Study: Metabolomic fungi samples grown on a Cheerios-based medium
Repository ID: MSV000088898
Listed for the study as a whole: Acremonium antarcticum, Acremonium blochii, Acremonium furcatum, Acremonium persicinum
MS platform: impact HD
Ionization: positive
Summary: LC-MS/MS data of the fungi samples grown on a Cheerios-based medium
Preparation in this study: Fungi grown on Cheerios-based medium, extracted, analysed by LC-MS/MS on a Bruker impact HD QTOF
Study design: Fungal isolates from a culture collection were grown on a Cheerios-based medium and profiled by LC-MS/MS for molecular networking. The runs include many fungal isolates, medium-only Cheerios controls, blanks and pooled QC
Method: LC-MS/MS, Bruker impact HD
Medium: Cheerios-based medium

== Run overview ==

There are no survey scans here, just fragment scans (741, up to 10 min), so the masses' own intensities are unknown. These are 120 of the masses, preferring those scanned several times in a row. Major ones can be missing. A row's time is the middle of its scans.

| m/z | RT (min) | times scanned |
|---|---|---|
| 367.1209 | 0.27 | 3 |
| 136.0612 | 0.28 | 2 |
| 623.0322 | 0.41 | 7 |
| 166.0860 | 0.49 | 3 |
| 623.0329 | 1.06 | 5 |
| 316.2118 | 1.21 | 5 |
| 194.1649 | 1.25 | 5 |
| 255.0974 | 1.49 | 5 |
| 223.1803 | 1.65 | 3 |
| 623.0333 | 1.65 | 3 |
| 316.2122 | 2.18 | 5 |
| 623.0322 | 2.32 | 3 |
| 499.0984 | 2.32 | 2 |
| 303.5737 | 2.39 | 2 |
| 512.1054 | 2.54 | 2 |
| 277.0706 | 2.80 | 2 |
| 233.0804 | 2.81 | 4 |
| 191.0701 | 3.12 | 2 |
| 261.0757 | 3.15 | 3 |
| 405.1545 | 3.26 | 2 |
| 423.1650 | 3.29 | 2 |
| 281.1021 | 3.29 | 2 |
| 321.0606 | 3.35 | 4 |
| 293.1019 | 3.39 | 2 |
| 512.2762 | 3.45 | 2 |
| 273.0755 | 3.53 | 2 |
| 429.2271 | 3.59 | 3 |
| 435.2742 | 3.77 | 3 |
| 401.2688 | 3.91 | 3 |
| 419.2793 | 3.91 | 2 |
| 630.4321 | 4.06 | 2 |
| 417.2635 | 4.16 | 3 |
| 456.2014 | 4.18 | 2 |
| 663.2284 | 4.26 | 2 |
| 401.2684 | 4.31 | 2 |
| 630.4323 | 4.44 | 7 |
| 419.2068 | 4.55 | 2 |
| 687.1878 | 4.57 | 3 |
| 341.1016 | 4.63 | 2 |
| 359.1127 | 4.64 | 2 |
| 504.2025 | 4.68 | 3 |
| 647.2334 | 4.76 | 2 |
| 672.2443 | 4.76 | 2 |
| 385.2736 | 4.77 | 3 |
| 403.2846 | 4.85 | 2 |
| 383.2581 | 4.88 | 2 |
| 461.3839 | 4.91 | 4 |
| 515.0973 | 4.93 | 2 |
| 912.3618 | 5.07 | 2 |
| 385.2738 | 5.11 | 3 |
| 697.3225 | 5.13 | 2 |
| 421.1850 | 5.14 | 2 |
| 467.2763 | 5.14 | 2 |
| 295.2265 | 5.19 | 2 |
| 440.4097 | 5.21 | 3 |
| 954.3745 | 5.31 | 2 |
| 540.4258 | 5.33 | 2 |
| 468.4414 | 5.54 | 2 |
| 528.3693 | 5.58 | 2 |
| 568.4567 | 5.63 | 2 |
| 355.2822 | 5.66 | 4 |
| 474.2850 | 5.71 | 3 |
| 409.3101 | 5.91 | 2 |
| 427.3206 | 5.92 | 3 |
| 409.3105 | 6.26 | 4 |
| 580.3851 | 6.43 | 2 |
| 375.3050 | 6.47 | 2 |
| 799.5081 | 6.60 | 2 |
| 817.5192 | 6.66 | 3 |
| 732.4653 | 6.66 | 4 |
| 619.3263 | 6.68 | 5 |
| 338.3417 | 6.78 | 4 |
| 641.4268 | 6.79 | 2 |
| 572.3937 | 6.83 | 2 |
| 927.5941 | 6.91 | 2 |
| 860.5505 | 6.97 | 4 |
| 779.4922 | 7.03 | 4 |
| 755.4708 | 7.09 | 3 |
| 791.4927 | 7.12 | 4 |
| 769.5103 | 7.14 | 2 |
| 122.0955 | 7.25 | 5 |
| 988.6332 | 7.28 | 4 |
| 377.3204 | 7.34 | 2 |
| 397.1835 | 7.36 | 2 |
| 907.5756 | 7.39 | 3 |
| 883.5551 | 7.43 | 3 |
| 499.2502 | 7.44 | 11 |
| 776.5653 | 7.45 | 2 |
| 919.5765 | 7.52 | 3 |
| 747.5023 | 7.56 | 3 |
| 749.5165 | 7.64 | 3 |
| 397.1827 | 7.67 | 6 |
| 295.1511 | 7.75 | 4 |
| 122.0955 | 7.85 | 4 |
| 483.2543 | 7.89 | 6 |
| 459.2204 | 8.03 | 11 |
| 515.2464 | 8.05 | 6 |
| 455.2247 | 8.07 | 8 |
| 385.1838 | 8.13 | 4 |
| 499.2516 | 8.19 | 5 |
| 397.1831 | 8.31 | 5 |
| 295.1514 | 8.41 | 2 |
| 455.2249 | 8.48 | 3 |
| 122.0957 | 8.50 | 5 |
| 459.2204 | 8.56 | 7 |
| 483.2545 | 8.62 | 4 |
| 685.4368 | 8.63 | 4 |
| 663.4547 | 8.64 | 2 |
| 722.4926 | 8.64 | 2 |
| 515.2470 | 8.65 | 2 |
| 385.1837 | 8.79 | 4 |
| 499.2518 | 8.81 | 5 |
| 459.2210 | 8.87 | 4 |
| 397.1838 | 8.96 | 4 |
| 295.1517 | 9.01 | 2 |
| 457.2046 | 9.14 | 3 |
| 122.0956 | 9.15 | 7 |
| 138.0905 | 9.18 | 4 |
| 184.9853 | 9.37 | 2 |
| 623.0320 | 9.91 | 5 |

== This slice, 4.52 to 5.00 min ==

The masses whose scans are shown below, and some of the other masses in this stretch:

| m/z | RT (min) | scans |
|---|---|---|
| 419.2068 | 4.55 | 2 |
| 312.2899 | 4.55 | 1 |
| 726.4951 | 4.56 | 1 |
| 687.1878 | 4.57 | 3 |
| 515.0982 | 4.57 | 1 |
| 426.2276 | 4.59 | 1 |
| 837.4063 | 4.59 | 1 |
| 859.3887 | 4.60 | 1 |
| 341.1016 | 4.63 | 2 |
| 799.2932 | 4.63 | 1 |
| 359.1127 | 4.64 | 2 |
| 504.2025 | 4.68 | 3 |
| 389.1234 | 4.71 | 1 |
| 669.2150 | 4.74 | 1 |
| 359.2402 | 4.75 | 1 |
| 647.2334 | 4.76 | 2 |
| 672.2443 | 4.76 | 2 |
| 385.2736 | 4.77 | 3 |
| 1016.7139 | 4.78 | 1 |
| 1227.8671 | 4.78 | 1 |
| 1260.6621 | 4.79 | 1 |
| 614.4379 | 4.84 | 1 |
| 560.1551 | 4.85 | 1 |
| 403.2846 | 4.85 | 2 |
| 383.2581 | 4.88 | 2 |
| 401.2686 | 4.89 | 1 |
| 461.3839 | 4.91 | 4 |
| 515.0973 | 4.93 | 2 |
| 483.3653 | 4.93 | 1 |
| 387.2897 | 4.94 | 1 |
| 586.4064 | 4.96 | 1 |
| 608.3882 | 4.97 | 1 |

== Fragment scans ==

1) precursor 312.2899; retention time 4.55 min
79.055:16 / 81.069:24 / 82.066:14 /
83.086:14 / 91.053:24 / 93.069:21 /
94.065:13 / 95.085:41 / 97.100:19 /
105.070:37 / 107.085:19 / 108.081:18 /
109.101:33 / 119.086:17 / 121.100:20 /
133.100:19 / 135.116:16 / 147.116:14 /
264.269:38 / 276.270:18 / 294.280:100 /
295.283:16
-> The ion is C19H38NO2+. Confidence 0.99.
Peak formulas, by exact mass:
  264.269 C18H34N+ (CH4O2 lost)
  147.116 C11H15+
  135.116 C10H15+
  133.100 C10H13+
  121.100 C9H13+
  119.086 C9H11+
  109.101 C8H13+
  108.081 C7H10N+
  107.085 C8H11+
  105.070 C8H9+
  97.100 C7H13+
  95.085 C7H11+
  94.065 C6H8N+
  93.069 C7H9+
  91.053 C7H7+
  83.086 C6H11+
  82.066 C5H8N+
  81.069 C6H9+
  79.055 C6H7+

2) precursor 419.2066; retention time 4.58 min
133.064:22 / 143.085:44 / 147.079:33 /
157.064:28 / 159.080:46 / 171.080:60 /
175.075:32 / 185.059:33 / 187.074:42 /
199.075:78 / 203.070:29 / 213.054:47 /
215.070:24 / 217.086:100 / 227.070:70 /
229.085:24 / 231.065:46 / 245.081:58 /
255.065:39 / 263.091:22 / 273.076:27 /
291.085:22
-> The ion is C23H31O7+. Confidence 0.96.
Peak formulas, by exact mass:
  291.085 C15H15O6+
  273.076 C15H13O5+
  263.091 C14H15O5+
  231.065 C13H11O4+
  229.085 C14H13O3+
  227.070 C14H11O3+
  217.086 C13H13O3+
  215.070 C13H11O3+
  213.054 C13H9O3+
  203.070 C12H11O3+
  199.075 C13H11O2+
  187.074 C12H11O2+
  185.059 C12H9O2+
  175.075 C11H11O2+
  171.080 C12H11O+
  159.080 C11H11O+
  157.064 C11H9O+
  147.079 C10H11O+
  143.085 C11H11+
  133.064 C9H9O+

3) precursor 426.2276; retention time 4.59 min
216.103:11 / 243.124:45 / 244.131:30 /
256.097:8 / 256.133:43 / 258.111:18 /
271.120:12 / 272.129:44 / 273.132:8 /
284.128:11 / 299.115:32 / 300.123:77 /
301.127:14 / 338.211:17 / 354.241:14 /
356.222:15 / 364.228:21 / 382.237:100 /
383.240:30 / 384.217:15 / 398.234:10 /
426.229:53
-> Precursor loses CO2 to 382.237.

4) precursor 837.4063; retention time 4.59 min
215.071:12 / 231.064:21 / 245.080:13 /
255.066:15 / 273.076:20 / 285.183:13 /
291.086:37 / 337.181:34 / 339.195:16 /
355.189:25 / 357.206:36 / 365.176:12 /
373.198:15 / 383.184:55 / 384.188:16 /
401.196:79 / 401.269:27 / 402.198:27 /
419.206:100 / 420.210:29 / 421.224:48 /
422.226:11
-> Tentative composition C46H61O14+. Another ion of the same compound would help confirm this. Confidence 0.78.
Peak formulas, by exact mass:
  419.206 C23H31O7+
  383.184 C23H27O5+
  373.198 C22H29O5+
  357.206 C22H29O4+
  355.189 C22H27O4+
  339.195 C22H27O3+
  291.086 C15H15O6+
  285.183 C19H25O2+
  245.080 C14H13O4+
  231.064 C13H11O4+

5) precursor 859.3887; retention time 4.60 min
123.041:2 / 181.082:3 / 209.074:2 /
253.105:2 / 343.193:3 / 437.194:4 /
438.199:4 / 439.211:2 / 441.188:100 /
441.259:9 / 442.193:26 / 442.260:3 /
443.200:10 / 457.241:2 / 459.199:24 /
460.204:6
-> The ion is C46H60NaO14+. Confidence 0.98.
Peak formulas, by exact mass:
  459.199 C25H31O8+
  443.200 C32H27O2+
  441.259 C25H38NaO5+

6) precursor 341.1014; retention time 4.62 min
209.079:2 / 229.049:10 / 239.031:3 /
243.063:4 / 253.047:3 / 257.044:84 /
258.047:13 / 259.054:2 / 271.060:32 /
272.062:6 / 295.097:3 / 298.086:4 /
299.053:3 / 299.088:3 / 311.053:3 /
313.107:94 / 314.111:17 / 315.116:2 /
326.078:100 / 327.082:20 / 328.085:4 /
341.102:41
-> The ion is C19H17O6+. Confidence 1.00.
Peak formulas, by exact mass:
  341.102 C19H17O6+ precursor
  326.078 C18H14O6+•
  313.107 C18H17O5+ (CO lost)
  271.060 C15H11O5+ (C4H6O lost)
  257.044 C14H9O5+ (C5H8O lost)
  229.049 C13H9O4+

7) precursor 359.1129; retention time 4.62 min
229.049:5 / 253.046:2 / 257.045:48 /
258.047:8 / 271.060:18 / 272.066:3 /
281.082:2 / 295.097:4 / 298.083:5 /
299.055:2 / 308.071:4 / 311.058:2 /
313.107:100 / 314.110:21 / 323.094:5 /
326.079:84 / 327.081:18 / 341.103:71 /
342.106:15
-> Tentative composition C19H19O7+. Another ion of the same compound would help confirm this.

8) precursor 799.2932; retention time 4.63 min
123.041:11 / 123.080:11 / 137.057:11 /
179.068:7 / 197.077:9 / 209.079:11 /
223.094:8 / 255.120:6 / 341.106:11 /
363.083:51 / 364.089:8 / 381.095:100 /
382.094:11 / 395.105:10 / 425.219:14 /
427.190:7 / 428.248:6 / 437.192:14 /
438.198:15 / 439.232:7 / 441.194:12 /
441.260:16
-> Tentative composition C42H48NaO14+. Confidence 0.76.
Peak formulas, by exact mass:
  439.232 C23H35O8+
  437.192 C24H30NaO6+
  427.190 C28H27O4+
  395.105 C29H15O2+
  382.094 C26H15NaO2+•
  381.095 C21H17O7+
  363.083 C19H16NaO6+
  341.106 C12H21O11+
  255.120 C11H20NaO5+
  223.094 C10H16NaO4+
  197.077 C8H14NaO4+
  179.068 C8H12NaO3+
  137.057 C6H10NaO2+
  123.080 C8H11O+

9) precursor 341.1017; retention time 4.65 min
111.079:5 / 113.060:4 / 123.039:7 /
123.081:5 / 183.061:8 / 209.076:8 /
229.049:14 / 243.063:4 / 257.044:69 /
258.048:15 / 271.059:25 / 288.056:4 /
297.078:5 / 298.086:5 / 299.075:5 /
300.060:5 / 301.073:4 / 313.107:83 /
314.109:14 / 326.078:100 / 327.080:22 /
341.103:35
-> The ion is C19H17O6+. Confidence 1.00.
Peak formulas, by exact mass:
  341.103 C19H17O6+ precursor
  326.078 C18H14O6+•
  313.107 C18H17O5+ (CO lost)
  271.059 C15H11O5+ (C4H6O lost)
  257.044 C14H9O5+ (C5H8O lost)
  243.063 C14H11O4+ (C5H6O2 lost)
  229.049 C13H9O4+
  113.060 C6H9O2+

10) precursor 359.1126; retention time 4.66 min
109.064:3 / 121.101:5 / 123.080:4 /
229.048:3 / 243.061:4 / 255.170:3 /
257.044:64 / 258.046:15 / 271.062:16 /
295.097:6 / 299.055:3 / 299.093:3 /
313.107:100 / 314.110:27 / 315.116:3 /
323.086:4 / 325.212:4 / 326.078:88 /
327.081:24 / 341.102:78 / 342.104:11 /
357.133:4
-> Likely formula C19H18O7 ([M+H]+, ion C19H19O7+). Confidence 0.99.
Peak formulas, by exact mass:
  326.078 C18H14O6+•
  313.107 C18H17O5+ (CH2O2 lost)
  257.044 C14H9O5+
  123.080 C8H11O+
  121.101 C9H13+

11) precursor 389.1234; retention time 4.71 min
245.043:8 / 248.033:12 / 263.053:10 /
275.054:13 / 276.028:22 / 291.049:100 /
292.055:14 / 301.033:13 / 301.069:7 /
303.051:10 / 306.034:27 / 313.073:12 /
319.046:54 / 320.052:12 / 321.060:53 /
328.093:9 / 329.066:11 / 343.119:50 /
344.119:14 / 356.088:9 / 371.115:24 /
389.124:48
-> Tentative composition C20H21O8+. A better scan would help confirm this.

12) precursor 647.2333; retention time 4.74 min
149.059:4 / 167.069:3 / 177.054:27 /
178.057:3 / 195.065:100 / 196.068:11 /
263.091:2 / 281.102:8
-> Tentative composition C32H39O14+. Confidence 0.65.
Peak formulas, by exact mass:
  281.102 C14H17O6+
  195.065 C10H11O4+
  177.054 C10H9O3+
  149.059 C9H9O2+
Possible structures for C32H38O14 [M+H]+ (probability):
  CC1CC(=O)OC(C)Cc2cc(O)cc(O)c2C(=O)OC(C)CC(=O)OC(C)Cc2cc(O)cc(O)c2C(=O)OC(C)CC(=O)O1: 35%
  Obuticin, CC1CC(=O)OC(C)Cc2cc(O)cc(O)c2C(=O)OC(C)Cc2cc(O)cc(O)c2C(=O)OC(C)CC(=O)OC(C)CC(=O)O1: 16%
  other: 49%

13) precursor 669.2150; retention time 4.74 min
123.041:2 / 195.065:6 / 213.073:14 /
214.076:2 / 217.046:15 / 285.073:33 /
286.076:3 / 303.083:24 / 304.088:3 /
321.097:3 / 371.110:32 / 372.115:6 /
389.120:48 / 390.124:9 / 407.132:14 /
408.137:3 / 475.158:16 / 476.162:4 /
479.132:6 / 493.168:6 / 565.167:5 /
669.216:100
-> Tentatively CC1CC(=O)OC(C)Cc2cc(O)cc(O)c2C(=O)OC(C)CC(=O)OC(C)Cc2cc(O)cc(O)c2C(=O)OC(C)CC(=O)O1 or a related isomer (C32H38O14, [M+Na]+). Confidence 0.51. Likely class: Carboxylic acids and derivatives.
Peak formulas, by exact mass:
  669.216 C32H38NaO14+ precursor
  479.132 C26H23O9+
  475.158 C24H27O10+
  407.132 C20H23O9+
  321.097 C16H17O7+
  303.083 C14H16NaO6+
  285.073 C14H14NaO5+
  217.046 C10H10NaO4+
  213.073 C8H14NaO5+
  195.065 C10H11O4+
Possible structures for C32H38O14 [M+Na]+ (probability):
  CC1CC(=O)OC(C)Cc2cc(O)cc(O)c2C(=O)OC(C)CC(=O)OC(C)Cc2cc(O)cc(O)c2C(=O)OC(C)CC(=O)O1: 32%
  Obuticin, CC1CC(=O)OC(C)Cc2cc(O)cc(O)c2C(=O)OC(C)Cc2cc(O)cc(O)c2C(=O)OC(C)CC(=O)OC(C)CC(=O)O1: 14%
  other: 54%

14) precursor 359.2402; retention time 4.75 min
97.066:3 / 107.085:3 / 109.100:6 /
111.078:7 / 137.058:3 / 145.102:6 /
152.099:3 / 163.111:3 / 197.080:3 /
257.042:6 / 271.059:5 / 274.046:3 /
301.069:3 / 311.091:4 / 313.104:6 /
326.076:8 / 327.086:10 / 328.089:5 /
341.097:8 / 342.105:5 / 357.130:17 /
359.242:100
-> Low-mass fragments fit 163.111 C11H15O+, 107.085 C8H11+.

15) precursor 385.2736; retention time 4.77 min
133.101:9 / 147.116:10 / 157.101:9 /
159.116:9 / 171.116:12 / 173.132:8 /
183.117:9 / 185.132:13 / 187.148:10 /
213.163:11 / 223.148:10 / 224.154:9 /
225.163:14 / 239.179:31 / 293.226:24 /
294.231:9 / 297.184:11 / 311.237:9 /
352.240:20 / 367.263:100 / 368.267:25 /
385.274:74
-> The ion is C25H37O3+. Confidence 0.99. Likely class: Steroids and steroid derivatives.
Peak formulas, by exact mass:
  385.274 C25H37O3+ precursor
  367.263 C25H35O2+ (H2O lost)
  297.184 C20H25O2+ (C5H12O lost)
  293.226 C22H29+ (C3H8O3 lost)
  239.179 C18H23+
  225.163 C17H21+
  223.148 C17H19+
  213.163 C16H21+
  187.148 C14H19+
  185.132 C14H17+
  183.117 C14H15+
  173.132 C13H17+
  171.116 C13H15+
  159.116 C12H15+
  157.101 C12H13+
  147.116 C11H15+
  133.101 C10H13+

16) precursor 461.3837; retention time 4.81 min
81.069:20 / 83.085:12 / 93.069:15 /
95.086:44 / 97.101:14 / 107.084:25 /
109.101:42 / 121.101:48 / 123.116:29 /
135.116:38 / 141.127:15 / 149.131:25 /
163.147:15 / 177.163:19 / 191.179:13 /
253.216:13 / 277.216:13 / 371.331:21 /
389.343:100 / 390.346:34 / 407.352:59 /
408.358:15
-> Likely formula C26H52O6 ([M+H]+, ion C26H53O6+). Confidence 0.90.
Peak formulas, by exact mass:
  407.352 C26H47O3+ (3 H2O lost)
  371.331 C26H43O+
  253.216 C16H29O2+
  191.179 C14H23+
  177.163 C13H21+
  163.147 C12H19+
  149.131 C11H17+
  141.127 C9H17O+
  135.116 C10H15+
  123.116 C9H15+
  121.101 C9H13+
  109.101 C8H13+
  107.084 C8H11+
  97.101 C7H13+
  95.086 C7H11+
  93.069 C7H9+
  83.085 C6H11+
  81.069 C6H9+
Possible structures for C26H52O6 [M+H]+ (probability):
  2,16,17,21-tetrahydroxyhexacosanoic acid, CCCCCC(O)CCCC(O)C(O)CCCCCCCCCCCCCC(O)C(=O)O: 11%
  [1,2,2,3,3-pentakis(hydroxymethyl)cycloicosyl]methanol, OCC1(CO)CCCCCCCCCCCCCCCCCC(CO)(CO)C1(CO)CO: 3%
  other: 86%

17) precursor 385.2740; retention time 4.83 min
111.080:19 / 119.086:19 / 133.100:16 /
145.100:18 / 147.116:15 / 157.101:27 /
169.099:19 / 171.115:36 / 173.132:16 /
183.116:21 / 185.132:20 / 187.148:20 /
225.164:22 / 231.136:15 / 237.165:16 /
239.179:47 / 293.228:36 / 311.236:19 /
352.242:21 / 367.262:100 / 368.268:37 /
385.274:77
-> The ion is C25H37O3+. Confidence 0.99. Likely class: Steroids and steroid derivatives.
Peak formulas, by exact mass:
  385.274 C25H37O3+ precursor
  367.262 C25H35O2+ (H2O lost)
  311.236 C22H31O+ (C3H6O2 lost)
  239.179 C18H23+
  231.136 C15H19O2+
  225.164 C17H21+
  187.148 C14H19+
  185.132 C14H17+
  183.116 C14H15+
  173.132 C13H17+
  157.101 C12H13+
  147.116 C11H15+
  145.100 C11H13+
  133.100 C10H13+
  119.086 C9H11+
  111.080 C7H11O+

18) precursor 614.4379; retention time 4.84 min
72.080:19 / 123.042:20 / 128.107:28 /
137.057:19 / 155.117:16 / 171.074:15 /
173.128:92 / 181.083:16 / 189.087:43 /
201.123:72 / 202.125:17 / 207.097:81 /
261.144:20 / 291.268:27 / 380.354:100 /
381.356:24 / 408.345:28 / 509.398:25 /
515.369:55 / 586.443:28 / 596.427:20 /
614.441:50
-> Precursor loses CO to 586.443. Low-mass fragments fit 173.128 C8H17N2O2+.

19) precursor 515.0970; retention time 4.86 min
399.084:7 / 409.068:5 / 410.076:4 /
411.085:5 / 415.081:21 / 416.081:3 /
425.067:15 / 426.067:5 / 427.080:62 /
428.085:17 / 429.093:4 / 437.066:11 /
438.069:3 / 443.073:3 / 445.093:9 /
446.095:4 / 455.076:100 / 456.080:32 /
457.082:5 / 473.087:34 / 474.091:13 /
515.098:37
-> Likely formula C28H18O10 ([M+H]+, ion C28H19O10+). Confidence 0.88.
Peak formulas, by exact mass:
  515.098 C28H19O10+ precursor
  473.087 C26H17O9+ (C2H2O lost)
  455.076 C26H15O8+ (C2H4O2 lost)
  427.080 C25H15O7+ (C3H4O3 lost)
  415.081 C24H15O7+
  411.085 C25H15O6+
  409.068 C25H13O6+
  399.084 C24H15O6+
Possible structures for C28H18O10 [M+H]+ (probability):
  CC(=O)OC1C2C(=O)c3c(C)cc(O)c4c3C1(COC4=O)C1=C2c2c(C)cc(O)c3c(=O)occ(c23)C1=O (in silico): 6%
  CC(=O)OC1C2C(=O)c3c(C)cc(O)c4c3C1(COC4=O)c1c2c2c(C)cc(=O)c3coc(O)c(c1=O)c23 (in silico): 5%
  other: 89%

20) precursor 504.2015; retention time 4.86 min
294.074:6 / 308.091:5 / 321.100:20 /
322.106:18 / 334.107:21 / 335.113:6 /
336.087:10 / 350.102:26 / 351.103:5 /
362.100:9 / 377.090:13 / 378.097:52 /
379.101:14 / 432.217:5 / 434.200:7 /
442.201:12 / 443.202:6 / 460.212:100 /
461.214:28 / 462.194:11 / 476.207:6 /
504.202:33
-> No confident match or formula.

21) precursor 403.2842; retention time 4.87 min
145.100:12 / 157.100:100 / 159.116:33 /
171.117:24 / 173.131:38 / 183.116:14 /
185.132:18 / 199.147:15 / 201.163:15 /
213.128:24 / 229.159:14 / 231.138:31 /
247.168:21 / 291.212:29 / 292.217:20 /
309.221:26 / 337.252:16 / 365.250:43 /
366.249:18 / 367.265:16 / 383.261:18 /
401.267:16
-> The ion is C25H39O4+. Confidence 0.95.
Peak formulas, by exact mass:
  337.252 C24H33O+
  309.221 C22H29O+
  292.217 C22H28+•
  247.168 C16H23O2+
  229.159 C16H21O+
  201.163 C15H21+
  199.147 C15H19+
  185.132 C14H17+
  183.116 C14H15+
  173.131 C13H17+
  171.117 C13H15+
  159.116 C12H15+
  157.100 C12H13+
  145.100 C11H13+

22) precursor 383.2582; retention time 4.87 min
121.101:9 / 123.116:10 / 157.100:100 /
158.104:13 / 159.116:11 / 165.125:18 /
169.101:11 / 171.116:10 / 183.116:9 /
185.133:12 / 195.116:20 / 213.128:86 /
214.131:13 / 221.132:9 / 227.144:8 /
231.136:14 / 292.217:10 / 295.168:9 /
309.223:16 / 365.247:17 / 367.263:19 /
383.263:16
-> The ion is C25H35O3+. Confidence 0.98.
Peak formulas, by exact mass:
  365.247 C25H33O2+ (H2O lost)
  295.168 C20H23O2+ (C5H12O lost)
  231.136 C15H19O2+
  221.132 C17H17+
  213.128 C15H17O+
  195.116 C15H15+
  183.116 C14H15+
  171.116 C13H15+
  169.101 C13H13+
  159.116 C12H15+
  157.100 C12H13+
  123.116 C9H15+
  121.101 C9H13+

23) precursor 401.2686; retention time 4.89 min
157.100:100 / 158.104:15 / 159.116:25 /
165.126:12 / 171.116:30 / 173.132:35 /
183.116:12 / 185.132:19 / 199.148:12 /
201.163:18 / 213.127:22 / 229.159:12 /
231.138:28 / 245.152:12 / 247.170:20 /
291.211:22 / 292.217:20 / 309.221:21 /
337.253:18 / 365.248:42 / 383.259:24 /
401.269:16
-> The ion is C25H37O4+. Confidence 1.00.
Peak formulas, by exact mass:
  401.269 C25H37O4+ precursor
  365.248 C25H33O2+ (2 H2O lost)
  309.221 C22H29O+ (C3H8O3 lost)
  292.217 C22H28+•
  291.211 C22H27+
  245.152 C16H21O2+
  231.138 C15H19O2+
  229.159 C16H21O+
  213.127 C15H17O+
  201.163 C15H21+
  199.148 C15H19+
  185.132 C14H17+
  183.116 C14H15+
  173.132 C13H17+
  171.116 C13H15+
  165.126 C11H17O+
  159.116 C12H15+
  157.100 C12H13+

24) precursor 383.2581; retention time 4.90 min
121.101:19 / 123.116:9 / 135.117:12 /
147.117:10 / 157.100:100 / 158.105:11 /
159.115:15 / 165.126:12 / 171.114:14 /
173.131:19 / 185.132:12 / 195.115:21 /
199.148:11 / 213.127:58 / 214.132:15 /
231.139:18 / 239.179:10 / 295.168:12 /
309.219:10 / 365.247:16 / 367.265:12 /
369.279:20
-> The ion is C25H35O3+. Confidence 0.98.
Peak formulas, by exact mass:
  365.247 C25H33O2+ (H2O lost)
  309.219 C22H29O+ (C3H6O2 lost)
  295.168 C20H23O2+ (C5H12O lost)
  239.179 C18H23+
  213.127 C15H17O+
  199.148 C15H19+
  195.115 C15H15+
  185.132 C14H17+
  165.126 C11H17O+
  157.100 C12H13+
  135.117 C10H15+
  123.116 C9H15+
  121.101 C9H13+

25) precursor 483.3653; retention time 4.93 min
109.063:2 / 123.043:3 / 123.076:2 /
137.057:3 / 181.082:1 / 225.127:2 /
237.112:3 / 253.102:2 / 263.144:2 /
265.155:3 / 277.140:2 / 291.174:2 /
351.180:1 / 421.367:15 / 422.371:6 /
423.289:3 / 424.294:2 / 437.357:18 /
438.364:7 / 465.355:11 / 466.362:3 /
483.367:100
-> Elutes with scan 16, and together they fit one molecule, C26H52O6, as [M+H]+ there and [M+Na]+ here. From this scan alone: Precursor loses CH2O2 to 437.357.

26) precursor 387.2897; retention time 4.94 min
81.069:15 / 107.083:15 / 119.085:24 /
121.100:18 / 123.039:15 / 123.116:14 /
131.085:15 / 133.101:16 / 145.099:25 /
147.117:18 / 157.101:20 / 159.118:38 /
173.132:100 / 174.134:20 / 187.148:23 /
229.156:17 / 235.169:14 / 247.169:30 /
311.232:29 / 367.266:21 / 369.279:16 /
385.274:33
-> The ion is C25H39O3+.

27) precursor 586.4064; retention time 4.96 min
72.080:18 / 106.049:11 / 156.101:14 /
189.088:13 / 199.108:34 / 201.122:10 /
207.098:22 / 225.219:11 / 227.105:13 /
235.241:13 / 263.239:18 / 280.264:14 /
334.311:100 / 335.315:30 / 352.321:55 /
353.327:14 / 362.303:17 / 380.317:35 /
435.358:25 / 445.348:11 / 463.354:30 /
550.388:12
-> Low-mass fragments fit 156.101 C8H14NO2+, 106.049 C3H8NO3+, 72.080 C4H10N+.

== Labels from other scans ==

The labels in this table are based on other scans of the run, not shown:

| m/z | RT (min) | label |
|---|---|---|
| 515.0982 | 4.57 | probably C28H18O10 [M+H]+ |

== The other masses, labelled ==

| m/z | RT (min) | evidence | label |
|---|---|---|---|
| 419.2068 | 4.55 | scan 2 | C23H31O7+ |
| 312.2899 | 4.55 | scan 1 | C19H38NO2+ |
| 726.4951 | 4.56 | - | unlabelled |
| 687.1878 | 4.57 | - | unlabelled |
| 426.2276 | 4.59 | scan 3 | unlabelled |
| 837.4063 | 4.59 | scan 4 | tentatively C46H61O14+ |
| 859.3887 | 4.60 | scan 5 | C46H60NaO14+ |
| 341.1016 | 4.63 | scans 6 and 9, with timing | probably [M+H-H2O]+ of the molecule that gives 359.1127 (C19H18O7) |
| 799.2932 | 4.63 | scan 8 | tentatively C42H48NaO14+ |
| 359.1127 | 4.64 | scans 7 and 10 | probably C19H18O7 [M+H]+ |
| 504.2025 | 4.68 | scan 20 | unlabelled |
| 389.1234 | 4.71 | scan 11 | tentatively C20H21O8+ |
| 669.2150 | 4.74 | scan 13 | tentatively CC1CC(=O)OC(C)Cc2cc(O)cc(O)c2C(=O)OC(C)CC(=O)OC(C)Cc2cc(O)cc(O)c2C(=O)OC(C)CC(=O)O1 or an isomer, C32H38O14 [M+Na]+ |
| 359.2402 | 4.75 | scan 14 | unlabelled |
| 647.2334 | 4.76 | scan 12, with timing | probably [M+H]+ of the molecule that gives 669.2150 (C32H38O14) |
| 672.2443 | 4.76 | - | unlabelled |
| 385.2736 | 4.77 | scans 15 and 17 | C25H37O3+ |
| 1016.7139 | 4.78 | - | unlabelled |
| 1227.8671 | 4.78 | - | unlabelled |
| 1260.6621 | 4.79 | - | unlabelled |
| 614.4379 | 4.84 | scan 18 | unlabelled |
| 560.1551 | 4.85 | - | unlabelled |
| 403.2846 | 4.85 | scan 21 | C25H39O4+ |
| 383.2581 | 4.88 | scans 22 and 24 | C25H35O3+ |
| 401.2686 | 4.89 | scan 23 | C25H37O4+ |
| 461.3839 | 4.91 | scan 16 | probably C26H52O6 [M+H]+ |
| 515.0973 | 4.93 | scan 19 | probably C28H18O10 [M+H]+ |
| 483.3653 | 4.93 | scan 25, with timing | probably [M+Na]+ of the molecule that gives 461.3839 (C26H52O6) |
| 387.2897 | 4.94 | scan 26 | probably C25H39O3+ |
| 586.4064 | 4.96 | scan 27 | unlabelled |
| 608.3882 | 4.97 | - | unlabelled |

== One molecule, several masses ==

- At 4.64 min, 2 masses probably come from one molecule, C19H18O7: 359.1127 [M+H]+ and 341.1016 [M+H-H2O]+.
- At 4.74 min, 2 masses probably come from one molecule, tentatively CC1CC(=O)OC(C)Cc2cc(O)cc(O)c2C(=O)OC(C)CC(=O)OC(C)Cc2cc(O)cc(O)c2C(=O)OC(C)CC(=O)O1 or an isomer (C32H38O14): 669.2150 [M+Na]+ and 647.2334 [M+H]+.
- At 4.91 min, 2 masses probably come from one molecule, C26H52O6: 461.3839 [M+H]+ and 483.3653 [M+Na]+.